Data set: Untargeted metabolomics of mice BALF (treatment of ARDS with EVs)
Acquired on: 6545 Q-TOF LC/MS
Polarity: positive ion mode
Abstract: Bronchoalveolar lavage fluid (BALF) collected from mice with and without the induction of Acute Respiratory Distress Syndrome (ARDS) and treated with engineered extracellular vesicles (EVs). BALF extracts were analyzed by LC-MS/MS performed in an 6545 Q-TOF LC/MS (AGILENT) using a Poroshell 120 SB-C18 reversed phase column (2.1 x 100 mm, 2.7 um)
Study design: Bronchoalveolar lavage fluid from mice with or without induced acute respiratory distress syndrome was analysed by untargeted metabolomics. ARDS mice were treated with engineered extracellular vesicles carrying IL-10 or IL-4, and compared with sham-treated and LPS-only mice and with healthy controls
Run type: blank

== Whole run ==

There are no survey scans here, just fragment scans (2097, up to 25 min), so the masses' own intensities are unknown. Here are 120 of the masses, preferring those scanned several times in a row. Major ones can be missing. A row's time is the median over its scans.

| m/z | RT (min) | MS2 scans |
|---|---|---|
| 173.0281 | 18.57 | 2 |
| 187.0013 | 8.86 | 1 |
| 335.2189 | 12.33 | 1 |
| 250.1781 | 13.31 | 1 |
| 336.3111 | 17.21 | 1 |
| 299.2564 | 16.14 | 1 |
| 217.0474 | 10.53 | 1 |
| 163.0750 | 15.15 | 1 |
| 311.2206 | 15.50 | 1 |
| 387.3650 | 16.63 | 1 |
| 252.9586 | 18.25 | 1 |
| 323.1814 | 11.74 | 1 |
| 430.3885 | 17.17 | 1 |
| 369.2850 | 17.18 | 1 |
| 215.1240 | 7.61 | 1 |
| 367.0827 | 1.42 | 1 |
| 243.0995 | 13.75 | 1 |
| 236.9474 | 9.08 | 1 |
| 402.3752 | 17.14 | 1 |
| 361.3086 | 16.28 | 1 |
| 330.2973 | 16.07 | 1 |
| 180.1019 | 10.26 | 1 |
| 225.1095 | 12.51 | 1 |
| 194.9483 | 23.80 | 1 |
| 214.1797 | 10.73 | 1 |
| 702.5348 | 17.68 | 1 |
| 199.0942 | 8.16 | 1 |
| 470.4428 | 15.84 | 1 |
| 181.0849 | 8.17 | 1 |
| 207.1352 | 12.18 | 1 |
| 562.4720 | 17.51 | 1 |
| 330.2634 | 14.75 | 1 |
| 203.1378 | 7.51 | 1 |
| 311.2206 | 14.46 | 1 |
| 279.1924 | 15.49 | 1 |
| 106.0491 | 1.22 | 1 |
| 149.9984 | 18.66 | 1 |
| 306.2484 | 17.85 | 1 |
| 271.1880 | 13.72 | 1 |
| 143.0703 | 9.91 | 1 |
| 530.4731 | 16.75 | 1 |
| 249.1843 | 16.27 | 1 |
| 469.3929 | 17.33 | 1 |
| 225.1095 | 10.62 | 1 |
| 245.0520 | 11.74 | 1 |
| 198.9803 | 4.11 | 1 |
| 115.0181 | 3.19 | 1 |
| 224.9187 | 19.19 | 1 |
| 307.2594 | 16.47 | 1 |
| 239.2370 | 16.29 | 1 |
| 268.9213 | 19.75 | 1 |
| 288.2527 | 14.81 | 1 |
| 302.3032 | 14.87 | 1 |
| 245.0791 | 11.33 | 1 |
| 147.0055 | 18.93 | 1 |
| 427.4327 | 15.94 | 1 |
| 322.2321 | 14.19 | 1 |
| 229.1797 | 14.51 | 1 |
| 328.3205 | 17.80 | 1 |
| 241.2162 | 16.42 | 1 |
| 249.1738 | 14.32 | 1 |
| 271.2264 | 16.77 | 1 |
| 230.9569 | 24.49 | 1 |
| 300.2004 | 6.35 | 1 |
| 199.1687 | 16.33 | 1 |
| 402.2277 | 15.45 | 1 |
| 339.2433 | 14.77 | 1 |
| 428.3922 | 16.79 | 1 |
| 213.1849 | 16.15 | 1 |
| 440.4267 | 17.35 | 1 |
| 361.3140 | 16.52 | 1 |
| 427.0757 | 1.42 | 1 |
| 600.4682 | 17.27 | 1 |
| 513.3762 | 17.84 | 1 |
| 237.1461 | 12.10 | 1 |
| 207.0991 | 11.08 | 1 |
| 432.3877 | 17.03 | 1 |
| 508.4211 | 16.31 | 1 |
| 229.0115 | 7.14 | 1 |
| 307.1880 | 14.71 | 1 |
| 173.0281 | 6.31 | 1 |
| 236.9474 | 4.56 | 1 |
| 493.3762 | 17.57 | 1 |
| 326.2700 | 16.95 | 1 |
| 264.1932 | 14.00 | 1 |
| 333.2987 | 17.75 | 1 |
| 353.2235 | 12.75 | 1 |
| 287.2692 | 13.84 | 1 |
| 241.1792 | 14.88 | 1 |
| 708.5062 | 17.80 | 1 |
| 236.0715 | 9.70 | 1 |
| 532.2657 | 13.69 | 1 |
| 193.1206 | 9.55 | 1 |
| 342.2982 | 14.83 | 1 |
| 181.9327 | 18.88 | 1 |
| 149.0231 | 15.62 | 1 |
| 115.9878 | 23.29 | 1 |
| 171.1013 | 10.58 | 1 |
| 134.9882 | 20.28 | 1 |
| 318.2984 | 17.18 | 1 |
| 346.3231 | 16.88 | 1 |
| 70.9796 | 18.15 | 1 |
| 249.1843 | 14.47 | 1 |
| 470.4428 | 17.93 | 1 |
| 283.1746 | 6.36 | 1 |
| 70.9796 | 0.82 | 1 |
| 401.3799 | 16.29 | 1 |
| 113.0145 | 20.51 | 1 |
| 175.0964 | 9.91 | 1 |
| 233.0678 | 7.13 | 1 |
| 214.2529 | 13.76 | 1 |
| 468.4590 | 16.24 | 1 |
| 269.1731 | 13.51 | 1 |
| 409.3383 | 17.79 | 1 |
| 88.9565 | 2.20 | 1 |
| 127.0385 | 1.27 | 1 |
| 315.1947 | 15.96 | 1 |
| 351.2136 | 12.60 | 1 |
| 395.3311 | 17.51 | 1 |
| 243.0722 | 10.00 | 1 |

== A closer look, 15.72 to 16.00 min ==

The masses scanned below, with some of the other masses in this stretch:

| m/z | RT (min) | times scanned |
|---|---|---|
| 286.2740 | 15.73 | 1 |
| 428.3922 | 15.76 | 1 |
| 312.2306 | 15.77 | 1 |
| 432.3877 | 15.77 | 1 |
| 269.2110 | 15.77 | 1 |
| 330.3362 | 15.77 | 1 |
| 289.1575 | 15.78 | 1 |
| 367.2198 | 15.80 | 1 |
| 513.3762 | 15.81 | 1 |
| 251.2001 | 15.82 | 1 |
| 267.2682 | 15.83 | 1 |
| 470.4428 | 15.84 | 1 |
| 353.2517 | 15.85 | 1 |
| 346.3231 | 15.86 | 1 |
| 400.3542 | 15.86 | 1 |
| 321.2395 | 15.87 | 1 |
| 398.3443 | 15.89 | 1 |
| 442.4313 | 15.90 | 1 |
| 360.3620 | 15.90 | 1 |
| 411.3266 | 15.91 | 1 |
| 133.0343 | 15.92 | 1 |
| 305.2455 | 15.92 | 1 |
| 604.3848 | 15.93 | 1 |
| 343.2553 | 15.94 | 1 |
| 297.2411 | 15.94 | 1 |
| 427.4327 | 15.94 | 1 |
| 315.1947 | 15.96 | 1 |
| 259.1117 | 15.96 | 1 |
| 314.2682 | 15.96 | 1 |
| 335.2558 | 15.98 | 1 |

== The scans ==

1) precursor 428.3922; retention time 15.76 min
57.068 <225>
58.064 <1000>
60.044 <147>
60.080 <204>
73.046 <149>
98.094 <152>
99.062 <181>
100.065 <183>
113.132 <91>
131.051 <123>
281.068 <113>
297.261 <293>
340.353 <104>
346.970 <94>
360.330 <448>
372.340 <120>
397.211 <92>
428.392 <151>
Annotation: Precursor loses C5H8 to 360.330. Low-mass fragments fit 113.132 C8H17+, 60.080 C3H10N+, 60.044 C2H6NO+, 58.064 C3H8N+.

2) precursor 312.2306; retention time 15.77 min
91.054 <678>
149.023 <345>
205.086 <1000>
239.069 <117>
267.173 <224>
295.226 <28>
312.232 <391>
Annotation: Precursor loses C2H7N to 267.173. Low-mass fragments fit 91.054 C7H7+. Possible markers: 91.054 (benzyl or tropylium).

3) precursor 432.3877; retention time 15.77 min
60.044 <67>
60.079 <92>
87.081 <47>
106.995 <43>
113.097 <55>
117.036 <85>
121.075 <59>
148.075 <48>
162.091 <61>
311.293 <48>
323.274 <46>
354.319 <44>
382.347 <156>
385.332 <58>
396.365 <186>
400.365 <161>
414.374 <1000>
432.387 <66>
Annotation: Formula candidates: C28H50NO2+ 0.88. The first would be C28H49NO2 as [M+H]+. If C28H50NO2+: assigned product ions: 414.374 C28H48NO+, 396.365 C28H46N+, 382.347 C27H44N+, 354.319 C25H40N+, 311.293 C20H39O2+, 162.091 C10H12NO+, 148.075 C9H10NO+, 113.097 C7H13O+, 87.081 C5H11O+, 60.044 C2H6NO+. Precursor loses H2O to 414.374, 2 H2O to 396.365.

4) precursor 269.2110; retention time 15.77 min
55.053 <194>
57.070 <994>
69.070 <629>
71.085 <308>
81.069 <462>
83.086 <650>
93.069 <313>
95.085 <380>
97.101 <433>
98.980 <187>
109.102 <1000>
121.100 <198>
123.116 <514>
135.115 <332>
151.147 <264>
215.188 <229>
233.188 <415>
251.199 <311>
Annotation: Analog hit: FA 16:1 | [M+H-H2O]+ | delta +31.9898 | +O2. 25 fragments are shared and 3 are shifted. Ion formula C16H29O3+. The scaffold is a hypothesis.
Peaks:
  57.070 C4H9+
  69.070 C5H9+
  71.085 C5H11+ loss of C11H18O3
  81.069 C6H9+ loss of C10H20O3
  83.086 C6H11+ loss of C10H18O3
  93.069 C7H9+ loss of C9H20O3
  95.085 C7H11+ loss of C9H18O3
  97.101 C7H13+ loss of C9H16O3
  109.102 C8H13+ loss of C8H16O3
  121.100 C9H13+ loss of C7H16O3
  123.116 C9H15+ loss of C7H14O3
  251.199 C16H27O2+ loss of H2O

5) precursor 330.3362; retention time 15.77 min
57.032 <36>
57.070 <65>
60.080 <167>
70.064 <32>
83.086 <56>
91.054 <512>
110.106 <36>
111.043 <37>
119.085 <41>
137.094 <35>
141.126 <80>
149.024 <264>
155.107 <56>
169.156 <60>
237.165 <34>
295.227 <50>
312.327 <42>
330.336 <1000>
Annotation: Ion formula C20H44NO2+; adduct and structure open. A better scan would help confirm this.

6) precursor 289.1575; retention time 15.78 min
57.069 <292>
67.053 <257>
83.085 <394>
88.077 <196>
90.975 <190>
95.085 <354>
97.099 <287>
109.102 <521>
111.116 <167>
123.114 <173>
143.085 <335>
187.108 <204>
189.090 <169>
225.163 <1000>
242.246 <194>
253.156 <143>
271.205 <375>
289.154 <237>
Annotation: Low-mass fragments fit 143.085 C11H11+, 111.116 C8H15+, 109.102 C8H13+, 88.077 C4H10NO+, 83.085 C6H11+, 57.069 C4H9+.

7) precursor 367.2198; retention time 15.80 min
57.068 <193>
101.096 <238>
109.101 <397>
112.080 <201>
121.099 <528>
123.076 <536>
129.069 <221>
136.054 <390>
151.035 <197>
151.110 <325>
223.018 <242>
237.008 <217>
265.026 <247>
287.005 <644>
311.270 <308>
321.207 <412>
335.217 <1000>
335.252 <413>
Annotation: Low-mass fragments fit 109.101 C8H13+.

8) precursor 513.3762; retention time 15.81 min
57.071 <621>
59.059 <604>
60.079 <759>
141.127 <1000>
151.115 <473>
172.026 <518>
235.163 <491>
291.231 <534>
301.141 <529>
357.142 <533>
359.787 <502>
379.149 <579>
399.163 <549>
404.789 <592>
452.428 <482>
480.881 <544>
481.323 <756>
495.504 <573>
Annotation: Low-mass fragments fit 57.071 C4H9+.

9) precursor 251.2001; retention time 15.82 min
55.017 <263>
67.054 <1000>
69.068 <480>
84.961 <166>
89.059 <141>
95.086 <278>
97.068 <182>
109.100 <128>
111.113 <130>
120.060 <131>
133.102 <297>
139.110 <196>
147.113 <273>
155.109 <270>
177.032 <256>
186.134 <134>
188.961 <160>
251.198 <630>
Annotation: Low-mass fragments fit 133.102 C10H13+, 95.086 C7H11+, 89.059 C4H9O2+, 67.054 C5H7+, 55.017 C3H3O+.

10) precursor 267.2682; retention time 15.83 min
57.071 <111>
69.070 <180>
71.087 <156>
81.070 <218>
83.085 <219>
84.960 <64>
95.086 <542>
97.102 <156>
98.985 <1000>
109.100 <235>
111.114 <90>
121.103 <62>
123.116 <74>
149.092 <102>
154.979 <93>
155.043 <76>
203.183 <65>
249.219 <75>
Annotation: Ion formula probably C18H35O+. A better scan would help confirm this. Confidence 0.78.
Peaks:
  57.071 C4H9+
  69.070 C5H9+ loss of C13H26O
  71.087 C5H11+ loss of C13H24O
  81.070 C6H9+ loss of C12H26O
  83.085 C6H11+ loss of C12H24O
  95.086 C7H11+ loss of C11H24O
  97.102 C7H13+ loss of C11H22O
  123.116 C9H15+ loss of C9H20O

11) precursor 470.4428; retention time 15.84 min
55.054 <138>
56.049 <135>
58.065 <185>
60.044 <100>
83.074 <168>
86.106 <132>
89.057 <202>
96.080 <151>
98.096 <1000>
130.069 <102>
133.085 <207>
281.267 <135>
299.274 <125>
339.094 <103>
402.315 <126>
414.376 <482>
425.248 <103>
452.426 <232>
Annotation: Low-mass fragments fit 98.096 C6H12N+, 60.044 C2H6NO+, 58.065 C3H8N+, 56.049 C3H6N+, 55.054 C4H7+.

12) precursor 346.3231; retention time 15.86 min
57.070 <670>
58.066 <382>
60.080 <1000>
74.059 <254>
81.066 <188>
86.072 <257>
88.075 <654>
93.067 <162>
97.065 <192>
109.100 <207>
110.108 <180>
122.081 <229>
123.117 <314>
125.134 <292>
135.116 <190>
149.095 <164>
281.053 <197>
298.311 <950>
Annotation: Low-mass fragments fit 125.134 C9H17+, 123.117 C9H15+, 122.081 C4H12NO3+, 88.075 C4H10NO+, 74.059 C3H8NO+, 60.080 C3H10N+, 58.066 C3H8N+, 57.070 C4H9+.

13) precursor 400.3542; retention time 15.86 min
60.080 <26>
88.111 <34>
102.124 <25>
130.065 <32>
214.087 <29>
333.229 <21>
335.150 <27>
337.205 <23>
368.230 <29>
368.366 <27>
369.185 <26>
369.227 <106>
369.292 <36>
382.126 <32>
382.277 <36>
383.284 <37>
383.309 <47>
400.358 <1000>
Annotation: Low-mass fragments fit 130.065 C9H8N+, 88.111 C5H14N+, 60.080 C3H10N+. Possible markers: 130.065 (indole methylene).

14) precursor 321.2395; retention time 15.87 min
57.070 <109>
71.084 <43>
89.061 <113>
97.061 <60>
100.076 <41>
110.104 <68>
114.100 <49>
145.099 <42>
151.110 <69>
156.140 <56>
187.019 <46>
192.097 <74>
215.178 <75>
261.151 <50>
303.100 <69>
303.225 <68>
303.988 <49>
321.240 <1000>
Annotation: Low-mass fragments fit 89.061 C4H9O2+, 57.070 C4H9+. Possible markers: 89.061 (polyethylene glycol unit).

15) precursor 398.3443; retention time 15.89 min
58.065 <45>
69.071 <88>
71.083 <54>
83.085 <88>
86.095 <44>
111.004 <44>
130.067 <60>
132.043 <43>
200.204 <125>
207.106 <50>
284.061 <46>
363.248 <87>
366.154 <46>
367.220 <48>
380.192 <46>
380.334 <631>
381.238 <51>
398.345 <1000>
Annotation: Ion formula probably C27H44NO+. Confidence 0.58.
Peaks:
  58.065 C3H8N+
  69.071 C5H9+
  83.085 C6H11+
  86.095 C5H12N+
  130.067 C9H8N+
  380.334 C27H42N+ loss of H2O
  398.345 precursor

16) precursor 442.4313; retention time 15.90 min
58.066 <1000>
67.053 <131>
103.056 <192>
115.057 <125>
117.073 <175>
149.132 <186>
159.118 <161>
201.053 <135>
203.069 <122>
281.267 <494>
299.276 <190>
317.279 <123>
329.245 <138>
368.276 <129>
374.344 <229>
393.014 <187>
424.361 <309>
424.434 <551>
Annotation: Low-mass fragments fit 159.118 C12H15+, 58.066 C3H8N+.

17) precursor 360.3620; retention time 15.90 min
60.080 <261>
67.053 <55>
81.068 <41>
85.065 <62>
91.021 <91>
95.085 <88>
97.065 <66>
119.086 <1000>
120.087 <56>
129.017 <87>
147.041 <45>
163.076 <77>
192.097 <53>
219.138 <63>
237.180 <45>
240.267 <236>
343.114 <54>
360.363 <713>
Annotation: Ion formula probably C25H46N+. A better scan would help confirm this. Confidence 0.73.
Peaks:
  60.080 C3H10N+
  95.085 C7H11+
  119.086 C9H11+
  240.267 C16H34N+ loss of C9H12
  360.363 precursor
Structure candidates for C25H46N [M]+, most likely first:
  (4-ethylphenyl)methyl-dimethyl-tetradecylazanium, CCCCCCCCCCCCCC[N+](C)(C)Cc1ccc(CC)cc1 0.38
  none of these 0.62

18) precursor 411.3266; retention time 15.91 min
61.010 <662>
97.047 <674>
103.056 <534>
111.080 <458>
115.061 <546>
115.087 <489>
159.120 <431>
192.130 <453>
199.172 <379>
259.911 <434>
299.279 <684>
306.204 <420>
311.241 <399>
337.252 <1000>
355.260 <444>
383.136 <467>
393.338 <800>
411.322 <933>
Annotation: Low-mass fragments fit 115.087 C5H11N2O+.

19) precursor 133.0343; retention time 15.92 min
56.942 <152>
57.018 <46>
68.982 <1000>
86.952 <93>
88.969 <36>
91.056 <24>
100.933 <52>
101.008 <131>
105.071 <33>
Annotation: Likely magnesium adduct ion: MgC3H9O4+. Confidence 0.74.

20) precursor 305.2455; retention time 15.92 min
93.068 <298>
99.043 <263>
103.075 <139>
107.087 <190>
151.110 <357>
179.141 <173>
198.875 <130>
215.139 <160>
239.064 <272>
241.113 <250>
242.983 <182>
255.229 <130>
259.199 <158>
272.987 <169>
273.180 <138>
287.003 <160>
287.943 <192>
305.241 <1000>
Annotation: Not annotated.

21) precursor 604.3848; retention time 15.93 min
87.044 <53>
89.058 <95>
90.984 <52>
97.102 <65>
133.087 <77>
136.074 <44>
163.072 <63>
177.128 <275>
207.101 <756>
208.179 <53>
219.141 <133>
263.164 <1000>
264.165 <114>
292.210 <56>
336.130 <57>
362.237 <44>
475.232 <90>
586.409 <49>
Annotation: Likely Cc1cc(CCC(=O)OCCOCCOCCOC(=O)CCc2cc(C)c(O)c(C(C)(C)C)c2)cc(C(C)(C)C)c1O or a close isomer (C34H50O8, [M+NH4]+). Confidence 0.89.
Peaks:
  87.044 C4H7O2+
  97.102 C7H13+
  177.128 C12H17O+
  207.101 C12H15O3+
  263.164 C16H23O3+
  292.210 C14H30NO5+
  475.232 C26H35O8+ loss of C8H19N
Structure candidates for C34H50O8 [M+NH4]+, most likely first:
  Cc1cc(CCC(=O)OCCOCCOCCOC(=O)CCc2cc(C)c(O)c(C(C)(C)C)c2)cc(C(C)(C)C)c1O 0.34
  Cc1cc(O)c(C(C)(C)C)cc1CCC(=O)OCCOCCOCCOC(=O)CCc1cc(C(C)(C)C)c(O)cc1C 0.05
  none of these 0.61

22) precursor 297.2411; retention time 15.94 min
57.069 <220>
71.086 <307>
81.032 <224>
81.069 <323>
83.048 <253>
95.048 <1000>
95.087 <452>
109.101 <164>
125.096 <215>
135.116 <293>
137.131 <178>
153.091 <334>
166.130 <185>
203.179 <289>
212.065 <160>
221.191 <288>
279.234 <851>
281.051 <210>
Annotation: Low-mass fragments fit 95.087 C7H11+, 71.086 C5H11+, 57.069 C4H9+.

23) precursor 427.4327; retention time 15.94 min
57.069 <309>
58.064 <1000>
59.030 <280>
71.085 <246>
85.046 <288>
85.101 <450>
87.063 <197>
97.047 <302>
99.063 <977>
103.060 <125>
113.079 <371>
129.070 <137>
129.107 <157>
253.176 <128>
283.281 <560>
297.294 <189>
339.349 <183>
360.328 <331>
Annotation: Low-mass fragments fit 129.070 C10H9+, 85.101 C6H13+, 71.085 C5H11+, 58.064 C3H8N+, 57.069 C4H9+.

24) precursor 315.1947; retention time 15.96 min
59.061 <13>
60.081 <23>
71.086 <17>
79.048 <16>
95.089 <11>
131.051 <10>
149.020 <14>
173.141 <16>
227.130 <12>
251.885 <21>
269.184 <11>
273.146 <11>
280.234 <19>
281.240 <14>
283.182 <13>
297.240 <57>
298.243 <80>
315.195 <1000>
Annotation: Ion formula probably C20H27O3+. This spectrum alone may not be enough to confirm it.

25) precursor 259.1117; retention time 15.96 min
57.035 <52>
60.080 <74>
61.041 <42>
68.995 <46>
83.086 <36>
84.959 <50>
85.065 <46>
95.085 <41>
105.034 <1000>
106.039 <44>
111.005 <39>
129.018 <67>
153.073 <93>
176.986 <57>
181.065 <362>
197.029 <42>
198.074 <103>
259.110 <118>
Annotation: Ion formula probably C19H15O+. Confidence 0.65.
Peaks:
  105.034 C7H5O+ loss of C12H10
  181.065 C13H9O+ loss of C6H6
  259.110 precursor
Structure candidates for C19H14O [M+H]+, most likely first:
  O=C(c1ccccc1)c1ccc(-c2ccccc2)cc1 0.38
  phenyl-(3-phenylphenyl)methanone, O=C(c1ccccc1)c1cccc(-c2ccccc2)c1 0.07
  O=C(c1ccccc1)c1ccc2c3c(cccc13)CC2 0.03
  none of these 0.52

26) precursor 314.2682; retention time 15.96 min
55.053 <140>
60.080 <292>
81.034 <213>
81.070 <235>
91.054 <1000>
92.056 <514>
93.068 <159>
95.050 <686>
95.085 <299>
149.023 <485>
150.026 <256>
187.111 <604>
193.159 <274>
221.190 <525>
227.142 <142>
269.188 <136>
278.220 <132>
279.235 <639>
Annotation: Ion formula probably C18H36NO3+.

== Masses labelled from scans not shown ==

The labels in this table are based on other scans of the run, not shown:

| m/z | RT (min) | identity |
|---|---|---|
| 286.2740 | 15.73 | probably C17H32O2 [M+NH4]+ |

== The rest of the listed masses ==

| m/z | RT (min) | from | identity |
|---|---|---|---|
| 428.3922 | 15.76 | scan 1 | unlabelled |
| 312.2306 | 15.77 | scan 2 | unlabelled |
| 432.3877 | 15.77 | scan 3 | unlabelled |
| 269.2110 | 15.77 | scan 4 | C16H29O3+ |
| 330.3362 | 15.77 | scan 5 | probably C20H44NO2+ |
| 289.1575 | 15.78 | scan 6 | unlabelled |
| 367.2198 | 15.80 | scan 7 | unlabelled |
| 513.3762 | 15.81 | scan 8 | unlabelled |
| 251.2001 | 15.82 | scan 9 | unlabelled |
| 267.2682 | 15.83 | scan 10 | tentatively C18H35O+ |
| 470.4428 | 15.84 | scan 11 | unlabelled |
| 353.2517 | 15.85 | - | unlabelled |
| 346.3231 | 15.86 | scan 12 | unlabelled |
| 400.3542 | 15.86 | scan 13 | unlabelled |
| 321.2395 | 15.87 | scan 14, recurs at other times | unlabelled (perhaps background, or a peak's tail) |
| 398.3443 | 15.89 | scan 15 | tentatively C27H44NO+ |
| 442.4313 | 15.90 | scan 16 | unlabelled |
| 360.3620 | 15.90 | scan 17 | tentatively C25H46N+ |
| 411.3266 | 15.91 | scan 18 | unlabelled |
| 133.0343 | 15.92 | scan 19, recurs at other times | probably a magnesium adduct ion (perhaps background, or a peak's tail) |
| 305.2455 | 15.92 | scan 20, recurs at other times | unlabelled (perhaps background, or a peak's tail) |
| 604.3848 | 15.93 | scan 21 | likely Cc1cc(CCC(=O)OCCOCCOCCOC(=O)CCc2cc(C)c(O)c(C(C)(C)C)c2)cc(C(C)(C)C)c1O or an isomer, C34H50O8 [M+NH4]+, usually a lab contaminant |
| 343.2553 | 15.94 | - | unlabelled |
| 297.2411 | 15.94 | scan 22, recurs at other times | unlabelled (perhaps background, or a peak's tail) |
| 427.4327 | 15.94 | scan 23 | unlabelled |
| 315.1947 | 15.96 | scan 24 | tentatively C20H27O3+ |
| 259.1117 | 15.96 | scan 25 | tentatively C19H15O+ |
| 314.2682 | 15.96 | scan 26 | tentatively C18H36NO3+ |
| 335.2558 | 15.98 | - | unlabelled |